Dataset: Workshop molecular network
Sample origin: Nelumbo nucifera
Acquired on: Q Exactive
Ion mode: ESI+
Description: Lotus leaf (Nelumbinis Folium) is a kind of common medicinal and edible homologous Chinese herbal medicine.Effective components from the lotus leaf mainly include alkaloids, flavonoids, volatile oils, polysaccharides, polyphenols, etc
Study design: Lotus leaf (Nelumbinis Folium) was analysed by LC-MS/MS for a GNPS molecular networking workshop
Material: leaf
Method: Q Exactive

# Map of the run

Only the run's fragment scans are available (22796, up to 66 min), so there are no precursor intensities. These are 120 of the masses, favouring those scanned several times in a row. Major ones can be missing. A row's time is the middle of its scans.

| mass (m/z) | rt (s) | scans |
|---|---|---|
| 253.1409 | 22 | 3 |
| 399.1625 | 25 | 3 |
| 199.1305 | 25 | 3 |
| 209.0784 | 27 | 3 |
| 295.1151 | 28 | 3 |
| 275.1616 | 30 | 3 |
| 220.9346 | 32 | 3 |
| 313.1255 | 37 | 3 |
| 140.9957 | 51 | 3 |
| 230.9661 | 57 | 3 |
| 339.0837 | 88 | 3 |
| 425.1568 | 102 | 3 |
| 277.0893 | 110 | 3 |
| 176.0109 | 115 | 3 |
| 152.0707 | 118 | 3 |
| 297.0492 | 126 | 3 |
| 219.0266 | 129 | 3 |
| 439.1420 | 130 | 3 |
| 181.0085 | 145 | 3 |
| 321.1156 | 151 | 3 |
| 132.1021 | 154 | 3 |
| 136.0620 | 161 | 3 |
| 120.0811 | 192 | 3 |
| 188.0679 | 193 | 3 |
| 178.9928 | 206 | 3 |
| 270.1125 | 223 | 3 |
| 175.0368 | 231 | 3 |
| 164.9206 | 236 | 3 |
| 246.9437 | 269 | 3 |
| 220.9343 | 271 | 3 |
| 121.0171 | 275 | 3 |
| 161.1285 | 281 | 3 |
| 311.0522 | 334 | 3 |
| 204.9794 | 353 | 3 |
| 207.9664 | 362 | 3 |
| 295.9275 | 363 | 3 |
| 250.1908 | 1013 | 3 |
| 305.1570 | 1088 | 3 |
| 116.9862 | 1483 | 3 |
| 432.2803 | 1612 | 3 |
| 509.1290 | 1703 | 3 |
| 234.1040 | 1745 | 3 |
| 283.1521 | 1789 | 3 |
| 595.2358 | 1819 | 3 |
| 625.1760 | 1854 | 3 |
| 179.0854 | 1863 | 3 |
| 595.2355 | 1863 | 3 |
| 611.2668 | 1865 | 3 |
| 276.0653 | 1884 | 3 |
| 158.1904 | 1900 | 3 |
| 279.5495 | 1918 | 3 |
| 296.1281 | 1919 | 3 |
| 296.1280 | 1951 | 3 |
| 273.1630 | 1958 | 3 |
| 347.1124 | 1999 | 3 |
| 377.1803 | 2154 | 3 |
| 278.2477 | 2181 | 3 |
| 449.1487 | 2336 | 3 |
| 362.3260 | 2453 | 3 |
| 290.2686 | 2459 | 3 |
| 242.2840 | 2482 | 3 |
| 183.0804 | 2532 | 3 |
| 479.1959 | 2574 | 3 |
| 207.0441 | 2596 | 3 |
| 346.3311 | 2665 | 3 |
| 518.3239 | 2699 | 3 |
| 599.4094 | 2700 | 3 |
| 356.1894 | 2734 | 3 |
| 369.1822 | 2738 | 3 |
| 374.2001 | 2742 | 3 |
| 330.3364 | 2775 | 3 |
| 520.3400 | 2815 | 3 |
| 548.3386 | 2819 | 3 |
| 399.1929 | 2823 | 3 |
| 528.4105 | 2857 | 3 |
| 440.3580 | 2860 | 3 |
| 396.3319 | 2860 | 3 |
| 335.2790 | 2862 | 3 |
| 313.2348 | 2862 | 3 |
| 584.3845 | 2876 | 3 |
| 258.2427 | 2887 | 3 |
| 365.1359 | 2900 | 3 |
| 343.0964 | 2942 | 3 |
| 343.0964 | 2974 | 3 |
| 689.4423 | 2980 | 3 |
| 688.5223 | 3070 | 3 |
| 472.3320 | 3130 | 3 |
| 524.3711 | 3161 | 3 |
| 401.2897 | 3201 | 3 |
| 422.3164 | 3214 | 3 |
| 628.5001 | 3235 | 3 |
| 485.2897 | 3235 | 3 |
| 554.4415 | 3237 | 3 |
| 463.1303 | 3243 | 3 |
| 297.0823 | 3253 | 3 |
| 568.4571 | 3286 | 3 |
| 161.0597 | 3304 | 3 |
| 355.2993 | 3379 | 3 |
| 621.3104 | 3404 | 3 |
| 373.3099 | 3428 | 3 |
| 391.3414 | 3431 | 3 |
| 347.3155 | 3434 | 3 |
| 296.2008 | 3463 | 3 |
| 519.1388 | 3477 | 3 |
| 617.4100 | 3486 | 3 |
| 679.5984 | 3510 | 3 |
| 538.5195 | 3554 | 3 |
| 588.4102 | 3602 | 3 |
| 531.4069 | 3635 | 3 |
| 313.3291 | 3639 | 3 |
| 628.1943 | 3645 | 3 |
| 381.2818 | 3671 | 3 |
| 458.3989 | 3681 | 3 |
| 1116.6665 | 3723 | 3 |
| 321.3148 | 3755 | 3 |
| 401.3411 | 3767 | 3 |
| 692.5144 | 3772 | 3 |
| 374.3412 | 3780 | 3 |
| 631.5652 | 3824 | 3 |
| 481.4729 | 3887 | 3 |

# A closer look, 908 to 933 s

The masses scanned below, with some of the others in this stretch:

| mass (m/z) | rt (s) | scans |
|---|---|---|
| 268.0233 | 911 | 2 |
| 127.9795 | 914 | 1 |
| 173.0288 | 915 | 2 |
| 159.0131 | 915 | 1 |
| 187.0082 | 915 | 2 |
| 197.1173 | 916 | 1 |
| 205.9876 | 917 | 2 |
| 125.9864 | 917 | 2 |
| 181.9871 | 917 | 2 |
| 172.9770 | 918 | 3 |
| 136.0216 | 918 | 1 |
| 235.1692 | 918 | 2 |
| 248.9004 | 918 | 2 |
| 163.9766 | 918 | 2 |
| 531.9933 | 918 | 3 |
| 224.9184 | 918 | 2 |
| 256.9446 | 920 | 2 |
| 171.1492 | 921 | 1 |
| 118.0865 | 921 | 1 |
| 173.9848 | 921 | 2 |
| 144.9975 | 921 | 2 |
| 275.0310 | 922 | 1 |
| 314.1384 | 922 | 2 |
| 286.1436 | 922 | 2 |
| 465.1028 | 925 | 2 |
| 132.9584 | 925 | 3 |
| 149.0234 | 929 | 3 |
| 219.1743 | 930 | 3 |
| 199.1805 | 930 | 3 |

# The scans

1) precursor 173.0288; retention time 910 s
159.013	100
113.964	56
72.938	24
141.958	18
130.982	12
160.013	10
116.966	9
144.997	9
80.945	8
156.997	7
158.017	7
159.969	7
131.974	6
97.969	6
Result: Reads as inorganic or metal-containing ion.

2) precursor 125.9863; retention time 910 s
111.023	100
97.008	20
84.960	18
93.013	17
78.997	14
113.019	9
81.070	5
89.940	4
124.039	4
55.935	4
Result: Reads as calcium adduct ion (CaC3H4NO2+).

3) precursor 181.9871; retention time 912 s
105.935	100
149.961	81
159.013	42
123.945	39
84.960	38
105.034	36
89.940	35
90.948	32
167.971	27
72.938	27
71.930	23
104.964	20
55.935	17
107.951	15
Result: Reads as inorganic or metal-containing ion.

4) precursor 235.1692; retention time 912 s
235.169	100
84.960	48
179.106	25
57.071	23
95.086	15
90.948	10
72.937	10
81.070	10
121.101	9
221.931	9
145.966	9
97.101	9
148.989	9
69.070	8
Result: Composition C15H23O2+; not identified further.

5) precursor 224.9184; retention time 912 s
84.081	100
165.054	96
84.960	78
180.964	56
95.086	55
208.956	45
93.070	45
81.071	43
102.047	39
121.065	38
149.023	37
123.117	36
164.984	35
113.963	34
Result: Not annotated.

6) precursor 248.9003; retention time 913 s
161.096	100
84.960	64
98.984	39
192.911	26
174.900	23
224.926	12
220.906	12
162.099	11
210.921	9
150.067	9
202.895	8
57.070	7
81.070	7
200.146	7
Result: Reads as inorganic or metal-containing ion.

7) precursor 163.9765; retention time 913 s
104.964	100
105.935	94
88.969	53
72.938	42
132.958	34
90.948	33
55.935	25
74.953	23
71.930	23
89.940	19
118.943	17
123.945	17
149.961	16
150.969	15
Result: Reads as inorganic or metal-containing ion.

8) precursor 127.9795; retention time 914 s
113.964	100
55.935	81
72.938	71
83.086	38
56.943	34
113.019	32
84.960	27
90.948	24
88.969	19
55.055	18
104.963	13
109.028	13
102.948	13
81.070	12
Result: Reads as iron adduct ion (FeC3H6NO+).

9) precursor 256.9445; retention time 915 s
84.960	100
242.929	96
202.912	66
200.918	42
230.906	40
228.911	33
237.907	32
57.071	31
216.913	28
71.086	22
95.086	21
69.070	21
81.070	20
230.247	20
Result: Unassigned.

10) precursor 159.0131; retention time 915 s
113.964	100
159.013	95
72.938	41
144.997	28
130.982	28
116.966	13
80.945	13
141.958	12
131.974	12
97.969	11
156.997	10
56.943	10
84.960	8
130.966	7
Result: Reads as inorganic or metal-containing ion.

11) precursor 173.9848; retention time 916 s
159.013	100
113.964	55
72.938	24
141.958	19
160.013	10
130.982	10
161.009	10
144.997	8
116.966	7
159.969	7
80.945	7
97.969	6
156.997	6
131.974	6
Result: Reads as inorganic or metal-containing ion.

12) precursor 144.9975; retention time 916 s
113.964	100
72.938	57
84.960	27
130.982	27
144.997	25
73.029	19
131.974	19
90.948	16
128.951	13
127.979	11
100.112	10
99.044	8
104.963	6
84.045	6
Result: Reads as inorganic or metal-containing ion.

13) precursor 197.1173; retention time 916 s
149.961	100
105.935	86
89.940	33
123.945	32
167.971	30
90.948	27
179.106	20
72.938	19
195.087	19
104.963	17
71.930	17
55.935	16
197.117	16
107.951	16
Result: Ion formula probably C11H17O3+. Much of the strong signal is not assigned to this ion.

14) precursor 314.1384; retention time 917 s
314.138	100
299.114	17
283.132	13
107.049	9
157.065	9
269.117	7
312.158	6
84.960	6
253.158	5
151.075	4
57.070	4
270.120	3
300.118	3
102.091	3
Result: Ion formula probably C18H20NO4+.

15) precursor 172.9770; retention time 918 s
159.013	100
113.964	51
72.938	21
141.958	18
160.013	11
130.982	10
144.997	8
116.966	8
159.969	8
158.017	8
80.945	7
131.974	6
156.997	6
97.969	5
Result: Reads as inorganic or metal-containing ion.

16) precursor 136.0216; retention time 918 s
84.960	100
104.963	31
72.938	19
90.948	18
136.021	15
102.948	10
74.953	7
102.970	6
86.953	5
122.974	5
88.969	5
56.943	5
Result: Reads as inorganic or metal-containing ion.

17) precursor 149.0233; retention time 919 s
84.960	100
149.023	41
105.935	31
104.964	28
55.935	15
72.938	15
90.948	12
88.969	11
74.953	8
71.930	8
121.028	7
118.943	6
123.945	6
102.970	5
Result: Reads as inorganic or metal-containing ion.

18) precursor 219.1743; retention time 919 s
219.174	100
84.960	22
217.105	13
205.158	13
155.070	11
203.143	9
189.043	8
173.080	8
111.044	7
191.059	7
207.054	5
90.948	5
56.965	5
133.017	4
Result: Composition C15H23O+; not identified further.

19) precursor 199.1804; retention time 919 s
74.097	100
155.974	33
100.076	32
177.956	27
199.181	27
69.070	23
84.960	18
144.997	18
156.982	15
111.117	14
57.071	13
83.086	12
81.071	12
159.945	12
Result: Ion formula probably C11H23N2O+.
Assigned peaks: 57.071 C4H9+; 69.070 C5H9+; 74.097 C4H12N+; 81.071 C6H9+; 83.086 C6H11+; 100.076 C5H10NO+; 111.117 C8H15+; 199.181 precursor
Ranked candidates for C11H22N2O [M+H]+: 3-cyclohexyl-1,1-diethylurea, CCN(CC)C(=O)NC1CCCCC1 0.15; other 0.85

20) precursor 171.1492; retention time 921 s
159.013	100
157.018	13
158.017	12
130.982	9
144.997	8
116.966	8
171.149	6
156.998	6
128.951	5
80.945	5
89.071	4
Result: Ion formula probably C9H19N2O+. The call may need more than this one scan. Much of the strong signal is not assigned to this ion.

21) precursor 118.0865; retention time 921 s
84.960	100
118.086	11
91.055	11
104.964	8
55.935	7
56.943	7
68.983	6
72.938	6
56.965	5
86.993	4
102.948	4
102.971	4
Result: Ion formula probably C5H12NO2+. A better scan would help confirm this. Much of the strong signal is not assigned to this ion.

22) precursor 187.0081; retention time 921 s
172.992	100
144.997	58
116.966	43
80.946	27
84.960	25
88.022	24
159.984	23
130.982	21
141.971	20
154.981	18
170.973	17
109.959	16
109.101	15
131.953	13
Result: Reads as inorganic or metal-containing ion.

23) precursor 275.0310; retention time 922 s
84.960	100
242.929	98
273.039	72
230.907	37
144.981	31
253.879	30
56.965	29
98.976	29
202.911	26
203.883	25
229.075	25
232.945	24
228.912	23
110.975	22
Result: Reads as inorganic or metal-containing ion.

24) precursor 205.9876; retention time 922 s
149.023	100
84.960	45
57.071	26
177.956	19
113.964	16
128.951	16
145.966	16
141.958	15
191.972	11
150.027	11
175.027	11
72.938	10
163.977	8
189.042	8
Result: Mass differences fit C2H4 to 177.956, C2H4O2 to 145.966.

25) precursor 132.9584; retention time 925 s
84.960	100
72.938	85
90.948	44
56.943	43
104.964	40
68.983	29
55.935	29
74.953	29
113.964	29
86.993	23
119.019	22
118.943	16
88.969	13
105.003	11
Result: Reads as inorganic or metal-containing ion.

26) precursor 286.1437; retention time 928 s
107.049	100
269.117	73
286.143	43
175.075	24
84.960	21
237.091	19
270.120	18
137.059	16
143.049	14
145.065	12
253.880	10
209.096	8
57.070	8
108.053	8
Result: Tentative: Coclaurine (C17H19NO3, [M+H]+), COc1cc2c(cc1O)C(Cc1ccc(O)cc1)NCC2, or a close isomer.
Assigned peaks: 107.049 C7H7O+; 137.059 C8H9O2+; 143.049 C10H7O+; 145.065 C10H9O+; 175.075 C11H11O2+; 209.096 C15H13O+; 237.091 C16H13O2+; 269.117 C17H17O3+; 286.143 precursor

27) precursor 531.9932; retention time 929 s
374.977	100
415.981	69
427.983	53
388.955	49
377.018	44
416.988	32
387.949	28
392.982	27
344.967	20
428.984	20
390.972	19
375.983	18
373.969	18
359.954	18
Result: Reads as inorganic or metal-containing ion.

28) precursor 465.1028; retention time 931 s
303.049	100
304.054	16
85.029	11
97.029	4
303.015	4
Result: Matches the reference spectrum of Hyperoside. Formula C21H20O12, ion [M+H]+, structure O=c1c(OC2OC(CO)C(O)C(O)C2O)c(-c2ccc(O)c(O)c2)oc2cc(O)cc(O)c12. Ambiguous: Isoquercitroside (O=c1c(OC2OC(C(O)CO)C(O)C2O)c(-c2ccc(O)c(O)c2)oc2cc(O)cc(O)c12) fits too.
Assigned peaks: 85.029 C4H5O2+; 97.029 C5H5O2+; 303.049 C15H11O7+

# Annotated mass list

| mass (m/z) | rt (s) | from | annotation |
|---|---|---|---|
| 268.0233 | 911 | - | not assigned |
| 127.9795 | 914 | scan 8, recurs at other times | probably an iron adduct ion (perhaps background, or a peak's tail) |
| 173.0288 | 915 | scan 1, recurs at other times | probably an inorganic or metal-containing ion (perhaps background, or a peak's tail) |
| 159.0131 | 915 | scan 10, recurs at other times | probably an inorganic or metal-containing ion (perhaps background, or a peak's tail) |
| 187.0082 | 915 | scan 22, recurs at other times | probably an inorganic or metal-containing ion (perhaps background, or a peak's tail) |
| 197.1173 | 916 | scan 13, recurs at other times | tentatively C11H17O3+ (the spectrum may be mixed) (perhaps background, or a peak's tail) |
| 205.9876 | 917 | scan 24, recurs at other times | not assigned (perhaps background, or a peak's tail) |
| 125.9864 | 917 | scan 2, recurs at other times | probably a calcium adduct ion (perhaps background, or a peak's tail) |
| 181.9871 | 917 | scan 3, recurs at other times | probably an inorganic or metal-containing ion (perhaps background, or a peak's tail) |
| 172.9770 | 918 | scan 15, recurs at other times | probably an inorganic or metal-containing ion (perhaps background, or a peak's tail) |
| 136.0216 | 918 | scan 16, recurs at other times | probably an inorganic or metal-containing ion (perhaps background, or a peak's tail) |
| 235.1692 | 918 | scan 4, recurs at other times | probably C15H23O2+ (perhaps background, or a peak's tail) |
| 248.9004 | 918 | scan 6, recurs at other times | probably an inorganic or metal-containing ion (perhaps background, or a peak's tail) |
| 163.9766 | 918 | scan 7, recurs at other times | probably an inorganic or metal-containing ion (perhaps background, or a peak's tail) |
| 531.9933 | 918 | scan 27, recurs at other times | probably an inorganic or metal-containing ion (perhaps background, or a peak's tail) |
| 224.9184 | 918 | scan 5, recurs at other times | not assigned (perhaps background, or a peak's tail) |
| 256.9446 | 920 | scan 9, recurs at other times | not assigned (perhaps background, or a peak's tail) |
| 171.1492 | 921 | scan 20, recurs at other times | tentatively C9H19N2O+ (the spectrum may be mixed) (perhaps background, or a peak's tail) |
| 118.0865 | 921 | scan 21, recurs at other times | tentatively C5H12NO2+ (the spectrum may be mixed) (perhaps background, or a peak's tail) |
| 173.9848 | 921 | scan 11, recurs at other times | probably an inorganic or metal-containing ion (perhaps background, or a peak's tail) |
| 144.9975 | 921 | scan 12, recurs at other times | probably an inorganic or metal-containing ion (perhaps background, or a peak's tail) |
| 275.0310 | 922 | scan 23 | probably an inorganic or metal-containing ion |
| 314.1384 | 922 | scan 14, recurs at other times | tentatively C18H20NO4+ (perhaps background, or a peak's tail) |
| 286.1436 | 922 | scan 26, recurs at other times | tentatively Coclaurine or an isomer, C17H19NO3 [M+H]+ (perhaps background, or a peak's tail) |
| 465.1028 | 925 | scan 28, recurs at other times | putatively Hyperoside or an isomer, C21H20O12 [M+H]+ (perhaps background, or a peak's tail) |
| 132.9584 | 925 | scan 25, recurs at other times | probably an inorganic or metal-containing ion (perhaps background, or a peak's tail) |
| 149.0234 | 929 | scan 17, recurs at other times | probably an inorganic or metal-containing ion (perhaps background, or a peak's tail) |
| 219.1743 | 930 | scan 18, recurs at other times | probably C15H23O+ (perhaps background, or a peak's tail) |
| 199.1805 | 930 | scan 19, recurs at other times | tentatively C11H23N2O+ (perhaps background, or a peak's tail) |